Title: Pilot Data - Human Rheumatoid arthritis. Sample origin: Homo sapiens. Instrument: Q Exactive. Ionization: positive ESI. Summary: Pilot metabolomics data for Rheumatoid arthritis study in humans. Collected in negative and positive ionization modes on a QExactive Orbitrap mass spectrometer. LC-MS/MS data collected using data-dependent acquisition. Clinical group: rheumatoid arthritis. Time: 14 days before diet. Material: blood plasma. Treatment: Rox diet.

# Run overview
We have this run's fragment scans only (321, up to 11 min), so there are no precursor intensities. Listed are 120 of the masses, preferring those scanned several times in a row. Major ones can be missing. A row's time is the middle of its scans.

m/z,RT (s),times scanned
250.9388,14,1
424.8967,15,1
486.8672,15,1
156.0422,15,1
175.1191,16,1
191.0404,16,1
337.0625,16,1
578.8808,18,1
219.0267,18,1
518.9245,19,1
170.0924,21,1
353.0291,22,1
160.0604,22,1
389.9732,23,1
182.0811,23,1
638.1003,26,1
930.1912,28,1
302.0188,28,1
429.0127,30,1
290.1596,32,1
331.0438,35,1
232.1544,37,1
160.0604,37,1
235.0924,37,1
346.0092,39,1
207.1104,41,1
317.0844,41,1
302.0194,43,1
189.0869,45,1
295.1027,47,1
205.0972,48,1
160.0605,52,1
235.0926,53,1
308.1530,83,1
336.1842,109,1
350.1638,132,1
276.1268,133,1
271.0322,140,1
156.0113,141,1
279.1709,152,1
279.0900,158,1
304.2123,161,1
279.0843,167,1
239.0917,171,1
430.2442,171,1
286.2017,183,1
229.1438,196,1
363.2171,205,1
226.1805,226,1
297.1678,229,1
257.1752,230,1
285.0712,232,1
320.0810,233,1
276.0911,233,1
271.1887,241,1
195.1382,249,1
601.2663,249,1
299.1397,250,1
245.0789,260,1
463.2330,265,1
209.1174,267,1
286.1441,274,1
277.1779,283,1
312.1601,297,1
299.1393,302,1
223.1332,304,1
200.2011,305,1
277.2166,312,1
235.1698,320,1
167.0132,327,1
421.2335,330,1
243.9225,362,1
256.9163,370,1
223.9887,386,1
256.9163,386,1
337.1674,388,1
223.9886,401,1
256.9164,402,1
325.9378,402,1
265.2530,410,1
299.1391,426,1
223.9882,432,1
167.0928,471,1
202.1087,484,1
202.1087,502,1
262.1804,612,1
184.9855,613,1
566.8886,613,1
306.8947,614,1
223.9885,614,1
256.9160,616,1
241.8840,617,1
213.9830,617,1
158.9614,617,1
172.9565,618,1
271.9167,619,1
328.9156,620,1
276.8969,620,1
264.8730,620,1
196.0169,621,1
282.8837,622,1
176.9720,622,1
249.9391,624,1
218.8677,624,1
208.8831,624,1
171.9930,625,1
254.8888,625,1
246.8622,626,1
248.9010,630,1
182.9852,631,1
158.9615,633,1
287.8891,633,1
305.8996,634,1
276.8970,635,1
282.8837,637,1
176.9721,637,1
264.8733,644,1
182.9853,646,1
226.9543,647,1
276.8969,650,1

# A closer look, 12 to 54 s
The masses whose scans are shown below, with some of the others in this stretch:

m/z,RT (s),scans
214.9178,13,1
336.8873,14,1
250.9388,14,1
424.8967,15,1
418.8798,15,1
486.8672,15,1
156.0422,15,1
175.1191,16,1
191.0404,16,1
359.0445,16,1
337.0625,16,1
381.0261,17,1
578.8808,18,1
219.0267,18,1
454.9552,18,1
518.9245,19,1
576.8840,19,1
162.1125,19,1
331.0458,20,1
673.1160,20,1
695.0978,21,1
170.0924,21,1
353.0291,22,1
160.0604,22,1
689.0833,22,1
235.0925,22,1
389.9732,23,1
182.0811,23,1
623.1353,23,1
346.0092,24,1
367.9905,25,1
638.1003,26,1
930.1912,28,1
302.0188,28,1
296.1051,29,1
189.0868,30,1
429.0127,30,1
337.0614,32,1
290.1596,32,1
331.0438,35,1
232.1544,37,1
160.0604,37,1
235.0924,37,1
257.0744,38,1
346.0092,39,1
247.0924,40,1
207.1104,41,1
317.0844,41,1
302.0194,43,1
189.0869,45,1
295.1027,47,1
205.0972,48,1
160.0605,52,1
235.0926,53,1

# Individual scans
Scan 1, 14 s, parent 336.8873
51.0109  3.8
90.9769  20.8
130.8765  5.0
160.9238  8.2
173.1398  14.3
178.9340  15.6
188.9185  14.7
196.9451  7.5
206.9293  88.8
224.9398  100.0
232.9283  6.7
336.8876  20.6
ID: Reads as inorganic or metal-containing ion.

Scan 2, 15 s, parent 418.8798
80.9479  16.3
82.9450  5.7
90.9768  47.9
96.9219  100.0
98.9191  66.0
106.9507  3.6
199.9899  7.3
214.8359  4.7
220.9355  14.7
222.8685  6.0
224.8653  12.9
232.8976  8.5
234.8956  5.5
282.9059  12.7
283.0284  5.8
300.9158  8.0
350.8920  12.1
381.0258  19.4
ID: Reads as inorganic or metal-containing ion.

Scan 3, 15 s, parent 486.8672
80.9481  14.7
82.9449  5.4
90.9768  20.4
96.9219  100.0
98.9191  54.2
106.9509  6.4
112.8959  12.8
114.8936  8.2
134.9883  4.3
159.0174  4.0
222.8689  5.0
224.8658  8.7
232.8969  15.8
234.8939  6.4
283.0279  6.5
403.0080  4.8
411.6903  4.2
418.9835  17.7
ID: Reads as inorganic or metal-containing ion.

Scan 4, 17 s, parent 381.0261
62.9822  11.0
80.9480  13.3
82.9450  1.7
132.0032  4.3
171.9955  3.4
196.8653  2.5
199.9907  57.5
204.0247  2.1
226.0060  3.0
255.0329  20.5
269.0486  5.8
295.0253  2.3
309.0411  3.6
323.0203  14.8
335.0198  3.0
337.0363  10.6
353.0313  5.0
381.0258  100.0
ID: Tentative composition C14H10ClF4N2O4+.
Chance of each structure for C14H9ClF4N2O4 [M+H]+: flufenpyr, Cc1c(C(F)(F)F)cnn(-c2cc(OCC(=O)O)c(Cl)cc2F)c1=O 0.23 | something else 0.77
Assigned peaks: 381.0258 precursor | 353.0313 C13H10ClF4N2O3+ loss of CO | 337.0363 C13H10ClF4N2O2+ loss of CO2 | 335.0198 C13H8ClF4N2O2+ loss of CH2O2 | 323.0203 C12H8ClF4N2O2+ loss of C2H2O2 | 309.0411 C12H10ClF4N2O+ loss of C2O3 | 295.0253 C11H8ClF4N2O+ loss of C3H2O3 | 269.0486 C12H9F2NO4+• | 255.0329 C11H9ClFN2O2+ loss of C3HF3O2 | 226.0060 C10H6ClFNO2+ loss of C4H4F3NO2

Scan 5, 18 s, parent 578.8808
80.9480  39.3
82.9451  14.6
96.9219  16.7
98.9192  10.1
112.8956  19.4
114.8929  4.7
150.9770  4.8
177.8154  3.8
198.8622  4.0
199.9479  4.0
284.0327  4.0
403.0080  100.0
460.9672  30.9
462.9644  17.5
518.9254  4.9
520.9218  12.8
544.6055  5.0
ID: Reads as inorganic or metal-containing ion.

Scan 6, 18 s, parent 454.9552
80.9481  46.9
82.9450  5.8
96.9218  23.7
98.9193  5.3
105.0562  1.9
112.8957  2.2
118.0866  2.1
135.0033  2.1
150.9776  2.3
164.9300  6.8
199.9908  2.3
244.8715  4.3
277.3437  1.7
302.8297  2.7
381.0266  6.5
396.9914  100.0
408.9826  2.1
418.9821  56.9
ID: Reads as inorganic or metal-containing ion.

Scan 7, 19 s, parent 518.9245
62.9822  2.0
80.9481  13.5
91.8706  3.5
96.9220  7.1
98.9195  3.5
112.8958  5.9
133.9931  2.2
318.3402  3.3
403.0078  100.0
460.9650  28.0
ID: Reads as inorganic or metal-containing ion.

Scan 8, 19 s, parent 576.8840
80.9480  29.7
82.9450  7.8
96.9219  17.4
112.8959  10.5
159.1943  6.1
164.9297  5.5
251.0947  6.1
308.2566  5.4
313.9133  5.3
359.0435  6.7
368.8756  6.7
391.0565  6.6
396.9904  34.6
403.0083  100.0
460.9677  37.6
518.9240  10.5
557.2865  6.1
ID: Reads as inorganic or metal-containing ion.

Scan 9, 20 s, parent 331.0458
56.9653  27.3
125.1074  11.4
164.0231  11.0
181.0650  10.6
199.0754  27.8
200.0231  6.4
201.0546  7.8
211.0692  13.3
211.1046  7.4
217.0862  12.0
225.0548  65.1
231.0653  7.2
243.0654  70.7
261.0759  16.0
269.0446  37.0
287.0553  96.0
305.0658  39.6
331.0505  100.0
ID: Losses from the precursor: CO2 to 287.0553. Fragments with one fitting formula: 125.1074 C7H13N2+. No formula scored well. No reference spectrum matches.

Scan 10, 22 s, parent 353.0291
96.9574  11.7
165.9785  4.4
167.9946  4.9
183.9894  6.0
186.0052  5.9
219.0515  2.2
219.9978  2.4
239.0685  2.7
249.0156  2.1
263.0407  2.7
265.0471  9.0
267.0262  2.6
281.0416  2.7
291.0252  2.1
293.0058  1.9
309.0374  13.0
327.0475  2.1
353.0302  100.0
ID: Probably not a sample metabolite as such: calcium adduct ion, CaC13H12N3O5Na+.

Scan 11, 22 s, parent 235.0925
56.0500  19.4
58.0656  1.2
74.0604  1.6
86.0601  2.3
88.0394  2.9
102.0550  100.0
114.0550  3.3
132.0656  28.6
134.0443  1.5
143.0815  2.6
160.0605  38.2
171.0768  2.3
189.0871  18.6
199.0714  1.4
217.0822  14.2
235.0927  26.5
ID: Likely Ethylenediaminetriacetic acid, O=C(O)CNCCN(CC(=O)O)CC(=O)O (C8H14N2O6, [M+H]+). Likely class: Carboxylic acids and derivatives.
Chance of each structure for C8H14N2O6 [M+H]+: Ethylenediaminetriacetic acid, O=C(O)CNCCN(CC(=O)O)CC(=O)O 0.71 | something else 0.29
Assigned peaks: 235.0927 precursor | 217.0822 C8H13N2O5+ loss of H2O | 189.0871 C7H13N2O4+ loss of CH2O2 | 160.0605 C6H10NO4+ (piece *CCN(CC(=O)O)CC(=O)O) | 132.0656 C5H10NO3+ loss of C3H5NO3 | 102.0550 C4H8NO2+ (piece *CCNCC(=O)O) | 56.0500 C3H6N+ loss of C5H9NO6

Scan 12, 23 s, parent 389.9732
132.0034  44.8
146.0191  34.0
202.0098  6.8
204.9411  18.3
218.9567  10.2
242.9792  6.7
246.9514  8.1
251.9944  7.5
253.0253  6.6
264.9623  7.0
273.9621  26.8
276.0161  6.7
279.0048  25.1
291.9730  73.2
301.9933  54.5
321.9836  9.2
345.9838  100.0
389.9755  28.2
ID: Losses from the precursor: CO2 to 345.9838. No formula scored well. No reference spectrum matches.

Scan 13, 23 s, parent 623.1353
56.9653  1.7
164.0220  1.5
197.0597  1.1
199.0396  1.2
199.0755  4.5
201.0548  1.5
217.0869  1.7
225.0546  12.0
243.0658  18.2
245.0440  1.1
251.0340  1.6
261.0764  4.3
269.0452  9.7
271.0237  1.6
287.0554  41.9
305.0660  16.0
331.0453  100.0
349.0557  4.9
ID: Candidate ion formulas, none certain: C38H23O9+, score 0.33. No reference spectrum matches.

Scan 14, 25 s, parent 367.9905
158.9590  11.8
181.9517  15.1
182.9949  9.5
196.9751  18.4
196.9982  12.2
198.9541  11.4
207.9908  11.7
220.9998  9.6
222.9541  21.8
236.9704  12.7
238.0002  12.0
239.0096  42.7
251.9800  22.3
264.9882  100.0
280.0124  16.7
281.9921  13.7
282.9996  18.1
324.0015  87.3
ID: Reads as metal adduct ion.

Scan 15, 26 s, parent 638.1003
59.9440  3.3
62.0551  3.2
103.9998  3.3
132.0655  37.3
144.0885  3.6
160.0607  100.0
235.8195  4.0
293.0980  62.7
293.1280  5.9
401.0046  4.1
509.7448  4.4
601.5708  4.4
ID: Fragments with one fitting formula: 160.0607 C6H10NO4+, 132.0655 C5H10NO3+. No formula scored well. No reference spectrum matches.

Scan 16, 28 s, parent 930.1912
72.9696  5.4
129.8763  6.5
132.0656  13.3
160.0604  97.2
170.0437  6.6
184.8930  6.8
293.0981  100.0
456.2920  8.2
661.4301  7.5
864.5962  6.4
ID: Fragments with one fitting formula: 160.0604 C6H10NO4+, 132.0656 C5H10NO3+. No formula scored well. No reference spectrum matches.

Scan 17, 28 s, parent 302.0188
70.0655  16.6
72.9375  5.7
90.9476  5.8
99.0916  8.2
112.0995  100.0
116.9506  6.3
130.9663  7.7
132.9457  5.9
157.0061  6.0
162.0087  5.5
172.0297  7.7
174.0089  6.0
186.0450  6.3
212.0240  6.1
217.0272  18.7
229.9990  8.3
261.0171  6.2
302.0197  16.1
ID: Fragments with one fitting formula: 99.0916 C5H11N2+, 70.0655 C4H8N+. Commonly read as 70.0655 (proline immonium), though other structures fit. No formula scored well. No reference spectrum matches.

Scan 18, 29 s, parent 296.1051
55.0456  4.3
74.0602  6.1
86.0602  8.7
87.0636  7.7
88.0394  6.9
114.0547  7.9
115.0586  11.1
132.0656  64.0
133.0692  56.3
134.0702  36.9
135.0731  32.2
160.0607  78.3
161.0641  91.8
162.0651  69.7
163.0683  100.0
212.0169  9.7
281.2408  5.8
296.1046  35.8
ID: Fragments with one fitting formula: 132.0656 C5H10NO3+, 114.0547 C5H8NO2+, 88.0394 C3H6NO2+, 86.0602 C4H8NO+, 74.0602 C3H8NO+. No formula scored well. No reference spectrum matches.

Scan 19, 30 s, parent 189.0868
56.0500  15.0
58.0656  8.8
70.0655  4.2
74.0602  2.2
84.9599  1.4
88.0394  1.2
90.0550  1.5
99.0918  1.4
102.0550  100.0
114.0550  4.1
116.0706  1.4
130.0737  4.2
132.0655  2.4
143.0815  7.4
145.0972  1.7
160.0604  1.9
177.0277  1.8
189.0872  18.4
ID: Tentatively 2-[3-(carboxymethyl)imidazolidin-1-yl]acetic acid, O=C(O)CN1CCN(CC(=O)O)C1 (C7H12N2O4, [M+H]+). Likely class: Carboxylic acids and derivatives.
Chance of each structure for C7H12N2O4 [M+H]+: 2-[3-(carboxymethyl)imidazolidin-1-yl]acetic acid, O=C(O)CN1CCN(CC(=O)O)C1 0.63 | something else 0.37
Assigned peaks: 189.0872 precursor | 143.0815 C6H11N2O2+ loss of CH2O2 | 114.0550 C5H8NO2+ loss of C2H5NO2 | 102.0550 C4H8NO2+ loss of C3H5NO2 | 70.0655 C4H8N+ loss of C3H5NO4 | 58.0656 C3H8N+ loss of C4H5NO4 | 56.0500 C3H6N+ loss of C4H7NO4

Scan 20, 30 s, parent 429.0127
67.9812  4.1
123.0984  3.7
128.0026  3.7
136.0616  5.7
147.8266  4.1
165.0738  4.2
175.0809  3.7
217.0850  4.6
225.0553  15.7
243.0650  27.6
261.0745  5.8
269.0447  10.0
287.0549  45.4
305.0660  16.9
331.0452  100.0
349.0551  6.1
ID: Fragments with one fitting formula: 136.0616 C5H6N5+. Candidate ion formulas, none certain: C16H13O12S+, score 0.25. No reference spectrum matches.

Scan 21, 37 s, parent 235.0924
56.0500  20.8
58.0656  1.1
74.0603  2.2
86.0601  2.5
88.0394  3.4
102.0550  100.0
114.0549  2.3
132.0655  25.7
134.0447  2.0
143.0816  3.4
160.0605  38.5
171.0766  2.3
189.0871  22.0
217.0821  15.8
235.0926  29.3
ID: Likely Ethylenediaminetriacetic acid, O=C(O)CNCCN(CC(=O)O)CC(=O)O (C8H14N2O6, [M+H]+). Likely class: Carboxylic acids and derivatives.
Chance of each structure for C8H14N2O6 [M+H]+: Ethylenediaminetriacetic acid, O=C(O)CNCCN(CC(=O)O)CC(=O)O 0.71 | something else 0.29
Assigned peaks: 235.0926 precursor | 217.0821 C8H13N2O5+ loss of H2O | 189.0871 C7H13N2O4+ loss of CH2O2 | 160.0605 C6H10NO4+ (piece *CCN(CC(=O)O)CC(=O)O) | 132.0655 C5H10NO3+ loss of C3H5NO3 | 102.0550 C4H8NO2+ (piece *CCNCC(=O)O) | 56.0500 C3H6N+ loss of C5H9NO6

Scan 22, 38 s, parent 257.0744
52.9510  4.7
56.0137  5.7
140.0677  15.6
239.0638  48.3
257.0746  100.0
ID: Comes out with scan 21, and the two masses fit one molecule, C8H14N2O6, as [M+H]+ there and [M+Na]+ here. That would make the ion C8H14N2NaO6+.
Assigned peaks: 257.0746 precursor | 239.0638 C8H12N2NaO5+ loss of H2O | 140.0677 C5H11NNaO2+ loss of C3H3NO4 | 56.0137 C2H2NO+

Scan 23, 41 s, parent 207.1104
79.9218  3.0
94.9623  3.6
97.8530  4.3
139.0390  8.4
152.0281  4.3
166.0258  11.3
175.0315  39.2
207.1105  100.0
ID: Tentative composition C9H16N2NaO2+. This ion alone may not settle the call.

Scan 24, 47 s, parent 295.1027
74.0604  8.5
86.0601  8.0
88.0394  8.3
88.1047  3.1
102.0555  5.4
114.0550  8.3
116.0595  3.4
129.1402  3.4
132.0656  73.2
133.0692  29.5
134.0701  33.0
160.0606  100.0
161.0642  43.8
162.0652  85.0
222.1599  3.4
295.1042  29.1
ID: Fragments with one fitting formula: 160.0606 C6H10NO4+, 132.0656 C5H10NO3+, 114.0550 C5H8NO2+, 102.0555 C4H8NO2+, 88.0394 C3H6NO2+, 86.0601 C4H8NO+, 74.0604 C3H8NO+. No formula scored well. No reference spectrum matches.

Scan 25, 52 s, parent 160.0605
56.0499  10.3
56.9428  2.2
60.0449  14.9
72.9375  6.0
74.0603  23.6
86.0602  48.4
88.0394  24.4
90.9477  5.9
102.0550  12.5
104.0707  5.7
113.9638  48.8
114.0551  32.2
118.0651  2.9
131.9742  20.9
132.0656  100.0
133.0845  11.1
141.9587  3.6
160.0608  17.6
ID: Tentative composition C6H10NO4+. May be an in-source fragment.
Assigned peaks: 160.0608 precursor | 132.0656 C5H10NO3+ loss of CO | 114.0551 C5H8NO2+ loss of CH2O2 | 104.0707 C4H10NO2+ loss of C2O2 | 102.0550 C4H8NO2+ loss of C2H2O2 | 88.0394 C3H6NO2+ loss of C3H4O2 | 86.0602 C4H8NO+ loss of C2H2O3 | 74.0603 C3H8NO+ loss of C3H2O3 | 60.0449 C2H6NO+ loss of C4H4O3 | 56.0499 C3H6N+ loss of C3H4O4

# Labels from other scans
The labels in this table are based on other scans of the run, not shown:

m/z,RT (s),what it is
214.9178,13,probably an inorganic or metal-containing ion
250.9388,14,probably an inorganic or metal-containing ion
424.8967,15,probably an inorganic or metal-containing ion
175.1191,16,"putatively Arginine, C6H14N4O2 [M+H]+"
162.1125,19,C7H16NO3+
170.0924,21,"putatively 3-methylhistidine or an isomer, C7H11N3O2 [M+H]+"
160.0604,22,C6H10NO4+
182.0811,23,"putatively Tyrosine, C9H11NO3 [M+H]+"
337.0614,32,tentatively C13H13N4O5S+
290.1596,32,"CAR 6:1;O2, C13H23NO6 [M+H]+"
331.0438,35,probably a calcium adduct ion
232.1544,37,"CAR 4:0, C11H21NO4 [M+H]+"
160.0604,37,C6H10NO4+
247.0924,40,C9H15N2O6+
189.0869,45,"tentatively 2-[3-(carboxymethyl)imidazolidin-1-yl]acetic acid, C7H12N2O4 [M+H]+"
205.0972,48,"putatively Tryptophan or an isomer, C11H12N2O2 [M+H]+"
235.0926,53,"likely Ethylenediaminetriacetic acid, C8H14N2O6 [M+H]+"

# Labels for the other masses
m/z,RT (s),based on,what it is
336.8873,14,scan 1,probably an inorganic or metal-containing ion
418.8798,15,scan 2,probably an inorganic or metal-containing ion
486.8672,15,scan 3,probably an inorganic or metal-containing ion
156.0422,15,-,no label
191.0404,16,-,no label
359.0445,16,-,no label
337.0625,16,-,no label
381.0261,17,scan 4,tentatively C14H10ClF4N2O4+
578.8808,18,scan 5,probably an inorganic or metal-containing ion
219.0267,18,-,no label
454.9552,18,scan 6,probably an inorganic or metal-containing ion
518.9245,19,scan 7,probably an inorganic or metal-containing ion
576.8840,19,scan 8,probably an inorganic or metal-containing ion
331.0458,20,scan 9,no label
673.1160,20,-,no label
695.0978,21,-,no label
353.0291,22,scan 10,probably a calcium adduct ion
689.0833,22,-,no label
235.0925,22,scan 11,"likely Ethylenediaminetriacetic acid, C8H14N2O6 [M+H]+"
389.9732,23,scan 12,no label
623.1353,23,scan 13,no label
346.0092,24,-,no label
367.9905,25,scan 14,probably a metal adduct ion
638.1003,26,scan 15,no label
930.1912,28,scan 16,no label
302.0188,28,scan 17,no label
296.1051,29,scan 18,no label
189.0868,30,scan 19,"tentatively 2-[3-(carboxymethyl)imidazolidin-1-yl]acetic acid, C7H12N2O4 [M+H]+"
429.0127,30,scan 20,no label
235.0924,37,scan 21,"likely Ethylenediaminetriacetic acid, C8H14N2O6 [M+H]+"
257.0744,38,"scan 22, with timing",probably [M+Na]+ of the molecule that gives 235.0924 (likely Ethylenediaminetriacetic acid)
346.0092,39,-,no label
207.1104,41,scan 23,tentatively C9H16N2NaO2+
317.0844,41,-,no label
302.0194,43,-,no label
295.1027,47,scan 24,no label
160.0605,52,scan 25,tentatively C6H10NO4+

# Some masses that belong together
- At 37 s, 2 masses probably come from one molecule, likely Ethylenediaminetriacetic acid (C8H14N2O6): 235.0924 [M+H]+ and 257.0744 [M+Na]+.